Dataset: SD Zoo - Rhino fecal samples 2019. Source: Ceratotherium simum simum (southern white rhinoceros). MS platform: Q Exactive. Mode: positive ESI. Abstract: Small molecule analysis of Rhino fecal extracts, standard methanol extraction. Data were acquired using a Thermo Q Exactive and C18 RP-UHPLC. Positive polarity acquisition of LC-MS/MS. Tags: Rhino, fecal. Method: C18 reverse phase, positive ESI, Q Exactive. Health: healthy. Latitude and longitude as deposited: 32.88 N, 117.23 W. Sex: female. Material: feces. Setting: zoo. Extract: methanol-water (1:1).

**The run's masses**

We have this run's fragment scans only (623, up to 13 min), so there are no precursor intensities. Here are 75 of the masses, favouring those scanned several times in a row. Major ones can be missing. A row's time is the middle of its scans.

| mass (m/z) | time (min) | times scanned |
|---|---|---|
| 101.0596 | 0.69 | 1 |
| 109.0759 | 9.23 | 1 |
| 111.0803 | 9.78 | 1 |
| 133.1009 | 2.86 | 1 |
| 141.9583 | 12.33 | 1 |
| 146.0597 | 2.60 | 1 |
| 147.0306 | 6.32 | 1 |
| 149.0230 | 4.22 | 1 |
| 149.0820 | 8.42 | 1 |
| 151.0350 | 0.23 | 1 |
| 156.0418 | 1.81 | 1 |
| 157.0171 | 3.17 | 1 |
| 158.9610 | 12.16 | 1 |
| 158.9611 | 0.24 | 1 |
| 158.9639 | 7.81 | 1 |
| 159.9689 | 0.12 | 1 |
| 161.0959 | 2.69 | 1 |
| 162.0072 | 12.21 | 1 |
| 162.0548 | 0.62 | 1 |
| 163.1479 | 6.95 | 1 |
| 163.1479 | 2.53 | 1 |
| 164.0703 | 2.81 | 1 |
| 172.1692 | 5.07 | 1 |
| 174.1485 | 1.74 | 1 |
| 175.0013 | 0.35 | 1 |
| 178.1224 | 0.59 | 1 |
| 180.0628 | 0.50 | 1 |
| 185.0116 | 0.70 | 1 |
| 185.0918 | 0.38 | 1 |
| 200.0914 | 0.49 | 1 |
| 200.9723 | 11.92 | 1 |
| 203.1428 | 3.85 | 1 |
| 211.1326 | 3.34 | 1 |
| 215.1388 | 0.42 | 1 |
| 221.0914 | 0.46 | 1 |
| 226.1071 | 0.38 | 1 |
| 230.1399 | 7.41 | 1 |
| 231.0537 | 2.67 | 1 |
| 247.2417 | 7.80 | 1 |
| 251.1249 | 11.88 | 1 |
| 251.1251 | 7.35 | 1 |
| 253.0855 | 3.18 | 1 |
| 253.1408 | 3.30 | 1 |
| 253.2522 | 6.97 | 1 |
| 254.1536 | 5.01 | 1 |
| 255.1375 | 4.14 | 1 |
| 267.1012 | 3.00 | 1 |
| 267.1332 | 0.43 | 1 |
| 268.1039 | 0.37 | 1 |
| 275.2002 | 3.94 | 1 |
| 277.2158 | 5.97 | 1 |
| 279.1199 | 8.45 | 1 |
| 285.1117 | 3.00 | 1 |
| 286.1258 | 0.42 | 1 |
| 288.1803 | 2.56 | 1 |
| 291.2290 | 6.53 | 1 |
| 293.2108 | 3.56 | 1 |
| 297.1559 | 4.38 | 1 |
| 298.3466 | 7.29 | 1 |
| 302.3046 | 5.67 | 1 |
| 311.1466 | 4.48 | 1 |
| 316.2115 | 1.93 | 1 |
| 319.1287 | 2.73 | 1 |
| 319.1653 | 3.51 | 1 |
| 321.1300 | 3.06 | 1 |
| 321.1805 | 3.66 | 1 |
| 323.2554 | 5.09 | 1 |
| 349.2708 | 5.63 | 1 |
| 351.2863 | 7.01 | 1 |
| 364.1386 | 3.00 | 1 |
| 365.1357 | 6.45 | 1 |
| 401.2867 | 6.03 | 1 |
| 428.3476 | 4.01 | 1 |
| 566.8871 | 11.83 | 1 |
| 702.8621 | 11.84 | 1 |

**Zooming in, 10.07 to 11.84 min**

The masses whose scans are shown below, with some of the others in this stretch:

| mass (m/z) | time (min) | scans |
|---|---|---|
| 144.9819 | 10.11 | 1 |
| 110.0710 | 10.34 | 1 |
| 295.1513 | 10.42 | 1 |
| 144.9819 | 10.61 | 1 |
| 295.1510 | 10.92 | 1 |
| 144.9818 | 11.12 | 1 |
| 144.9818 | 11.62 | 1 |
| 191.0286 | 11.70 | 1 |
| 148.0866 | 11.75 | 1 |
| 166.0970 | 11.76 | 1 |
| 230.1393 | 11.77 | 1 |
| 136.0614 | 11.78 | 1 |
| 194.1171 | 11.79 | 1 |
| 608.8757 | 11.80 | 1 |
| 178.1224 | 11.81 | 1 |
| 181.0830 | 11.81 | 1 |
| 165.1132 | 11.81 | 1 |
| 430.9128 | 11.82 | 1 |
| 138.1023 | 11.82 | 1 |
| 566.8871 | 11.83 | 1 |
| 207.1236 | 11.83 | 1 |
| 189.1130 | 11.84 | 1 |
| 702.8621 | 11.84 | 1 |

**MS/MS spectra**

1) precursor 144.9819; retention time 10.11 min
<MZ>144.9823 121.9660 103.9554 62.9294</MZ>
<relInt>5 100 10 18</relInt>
Likely inorganic or metal-containing ion. Confidence 0.80.

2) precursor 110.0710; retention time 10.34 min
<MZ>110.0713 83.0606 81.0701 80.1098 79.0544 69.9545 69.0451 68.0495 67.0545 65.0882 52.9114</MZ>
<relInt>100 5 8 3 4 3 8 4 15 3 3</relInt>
Ion formula C5H8N3+; adduct and structure open. This scan alone may not settle the call.

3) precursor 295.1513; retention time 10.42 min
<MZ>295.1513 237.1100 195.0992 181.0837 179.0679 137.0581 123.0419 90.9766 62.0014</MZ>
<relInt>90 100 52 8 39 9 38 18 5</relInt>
Fragment formulas: 237.1100 C11H18NaO4+, 195.0992 C9H16NaO3+, 179.0679 C8H12NaO3+, 123.0419 C5H8NaO2+. C14H24NaO5+; most likely C14H24O5 as [M+Na]+. No structure assigned. Confidence 0.82.
Chance of each structure for C14H24O5 [M+Na]+: CC(CC1COC(C)(C)O1)C1OC(C)(C)OC1C=O (0.10) | CC=CC1OC(C)(C)OC1C(O)C1COC(C)(C)O1 (0.05) | none of these (0.85)

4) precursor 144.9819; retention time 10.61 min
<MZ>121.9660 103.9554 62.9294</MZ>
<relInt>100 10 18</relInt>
Likely inorganic or metal-containing ion. Confidence 0.80.

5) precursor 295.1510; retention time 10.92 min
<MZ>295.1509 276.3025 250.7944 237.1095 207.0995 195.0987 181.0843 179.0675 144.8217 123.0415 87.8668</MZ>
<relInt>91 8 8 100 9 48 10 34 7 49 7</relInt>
Assigned ions: 237.1095 C11H18NaO4+, 207.0995 C10H16NaO3+, 195.0987 C9H16NaO3+, 179.0675 C8H12NaO3+, 123.0415 C5H8NaO2+. C14H24NaO5+; most likely C14H24O5 as [M+Na]+. No structure assigned. Confidence 0.81.
Chance of each structure for C14H24O5 [M+Na]+: CC(CC1COC(C)(C)O1)C1OC(C)(C)OC1C=O (0.10) | CC=CC1OC(C)(C)OC1C(O)C1COC(C)(C)O1 (0.05) | none of these (0.85)

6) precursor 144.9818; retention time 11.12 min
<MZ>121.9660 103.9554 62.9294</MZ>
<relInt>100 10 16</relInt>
Likely inorganic or metal-containing ion. Confidence 0.80.

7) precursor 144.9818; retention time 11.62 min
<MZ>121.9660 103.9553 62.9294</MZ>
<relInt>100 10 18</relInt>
Likely inorganic or metal-containing ion. Confidence 0.80.

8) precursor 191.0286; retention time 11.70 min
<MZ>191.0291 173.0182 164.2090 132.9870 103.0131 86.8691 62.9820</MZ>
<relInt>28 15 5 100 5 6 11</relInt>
Likely inorganic or metal-containing ion. Confidence 0.80.

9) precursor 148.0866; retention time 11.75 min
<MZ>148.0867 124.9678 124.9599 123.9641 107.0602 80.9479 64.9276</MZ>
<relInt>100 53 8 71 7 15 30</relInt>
Tentative composition C8H10N3+. Some main peaks are unassigned, so the spectrum may be mixed.

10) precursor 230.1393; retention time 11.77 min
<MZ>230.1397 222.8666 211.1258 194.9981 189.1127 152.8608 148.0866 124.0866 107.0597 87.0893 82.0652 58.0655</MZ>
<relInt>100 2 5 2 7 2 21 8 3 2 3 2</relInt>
Ion formula C12H16N5+; adduct and structure open. Confidence 0.97. Likely class: Diazines. This scan alone may not settle the call.

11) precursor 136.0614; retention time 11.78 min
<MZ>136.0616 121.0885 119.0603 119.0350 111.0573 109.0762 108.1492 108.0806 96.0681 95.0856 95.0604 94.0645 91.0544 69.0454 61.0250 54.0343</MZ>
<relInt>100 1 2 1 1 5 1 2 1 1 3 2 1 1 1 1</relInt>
Assigned product ions: 119.0350 C5H3N4+, 69.0454 C3H5N2+, 54.0343 C3H4N+. Ion formula C5H6N5+; adduct and structure open.

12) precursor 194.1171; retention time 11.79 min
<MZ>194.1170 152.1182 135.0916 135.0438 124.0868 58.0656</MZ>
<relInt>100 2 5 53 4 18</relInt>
Fragments: 135.0438 C8H7O2+, 58.0656 C3H8N+. [M]+ of C11H16NO2; best candidate, uncertain: (4-carboxyphenyl)methyl-trimethylazanium, C[N+](C)(C)Cc1ccc(C(=O)O)cc1. Confidence 0.57.
Chance of each structure for C11H16NO2 [M]+: (4-carboxyphenyl)methyl-trimethylazanium, C[N+](C)(C)Cc1ccc(C(=O)O)cc1 (0.57) | (3-carboxyphenyl)methyl-trimethylazanium, C[N+](C)(C)Cc1cccc(C(=O)O)c1 (0.06) | none of these (0.37)

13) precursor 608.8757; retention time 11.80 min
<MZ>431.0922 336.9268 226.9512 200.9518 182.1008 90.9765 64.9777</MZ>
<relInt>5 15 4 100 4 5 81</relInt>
Likely inorganic or metal-containing ion. Confidence 0.80.

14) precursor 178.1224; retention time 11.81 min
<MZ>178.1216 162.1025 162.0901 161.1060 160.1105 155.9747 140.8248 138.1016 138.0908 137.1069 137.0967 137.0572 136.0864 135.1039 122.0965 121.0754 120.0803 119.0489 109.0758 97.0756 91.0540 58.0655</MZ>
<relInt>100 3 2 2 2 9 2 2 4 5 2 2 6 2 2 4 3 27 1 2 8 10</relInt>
Fragment formulas: 119.0489 C8H7O+, 91.0540 C7H7+, 58.0655 C3H8N+. C11H16NO+; most likely C11H16NO as [M]+. No structure assigned. Confidence 0.83.
Chance of each structure for C11H16NO [M]+: trimethyl(phenacyl)azanium, C[N+](C)(C)CC(=O)c1ccccc1 (0.15) | (2-formylphenyl)methyl-trimethylazanium, C[N+](C)(C)Cc1ccccc1C=O (0.13) | (4-formylphenyl)methyl-trimethylazanium, C[N+](C)(C)Cc1ccc(C=O)cc1 (0.04) | none of these (0.68)

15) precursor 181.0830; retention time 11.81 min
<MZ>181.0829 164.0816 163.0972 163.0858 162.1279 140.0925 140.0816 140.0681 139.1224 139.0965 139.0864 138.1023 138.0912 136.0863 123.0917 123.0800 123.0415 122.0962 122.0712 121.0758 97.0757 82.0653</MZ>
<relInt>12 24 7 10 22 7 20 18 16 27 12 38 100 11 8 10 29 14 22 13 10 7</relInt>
Tentative composition C8H14NaO3+. May be an in-source fragment.

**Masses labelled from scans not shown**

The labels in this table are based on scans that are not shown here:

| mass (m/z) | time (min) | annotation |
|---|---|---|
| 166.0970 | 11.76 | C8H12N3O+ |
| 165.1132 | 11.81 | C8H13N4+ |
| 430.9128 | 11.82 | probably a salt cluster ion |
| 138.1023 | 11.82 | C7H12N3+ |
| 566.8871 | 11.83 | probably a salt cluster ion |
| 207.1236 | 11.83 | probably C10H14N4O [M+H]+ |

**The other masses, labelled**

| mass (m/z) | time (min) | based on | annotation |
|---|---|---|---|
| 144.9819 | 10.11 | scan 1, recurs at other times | probably an inorganic or metal-containing ion (perhaps background, or a peak's tail) |
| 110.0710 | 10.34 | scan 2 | probably C5H8N3+ |
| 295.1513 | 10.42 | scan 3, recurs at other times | probably C14H24O5 [M+Na]+ (perhaps background, or a peak's tail) |
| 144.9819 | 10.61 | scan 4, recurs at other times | probably an inorganic or metal-containing ion (perhaps background, or a peak's tail) |
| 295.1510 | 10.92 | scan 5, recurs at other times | probably C14H24O5 [M+Na]+ (perhaps background, or a peak's tail) |
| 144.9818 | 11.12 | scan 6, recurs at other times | probably an inorganic or metal-containing ion (perhaps background, or a peak's tail) |
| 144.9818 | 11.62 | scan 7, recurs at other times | probably an inorganic or metal-containing ion (perhaps background, or a peak's tail) |
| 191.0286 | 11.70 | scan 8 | probably an inorganic or metal-containing ion |
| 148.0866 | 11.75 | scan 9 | tentatively C8H10N3+ (the spectrum may be mixed) |
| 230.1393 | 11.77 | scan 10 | probably C12H16N5+ |
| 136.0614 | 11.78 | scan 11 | probably C5H6N5+ |
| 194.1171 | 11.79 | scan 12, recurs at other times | tentatively (4-carboxyphenyl)methyl-trimethylazanium, C11H16NO2 [M]+, usually a lab contaminant (perhaps background, or a peak's tail) |
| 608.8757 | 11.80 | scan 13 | probably an inorganic or metal-containing ion |
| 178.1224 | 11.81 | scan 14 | probably C11H16NO [M]+ |
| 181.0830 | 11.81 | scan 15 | tentatively C8H14NaO3+ |
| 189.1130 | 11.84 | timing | probably [M+H-H2O]+ of the molecule that gives 207.1236 (C10H14N4O) |
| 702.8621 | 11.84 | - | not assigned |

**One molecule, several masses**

- At 11.83 min, 2 masses probably come from one molecule, C10H14N4O: 207.1236 [M+H]+ and 189.1130 [M+H-H2O]+.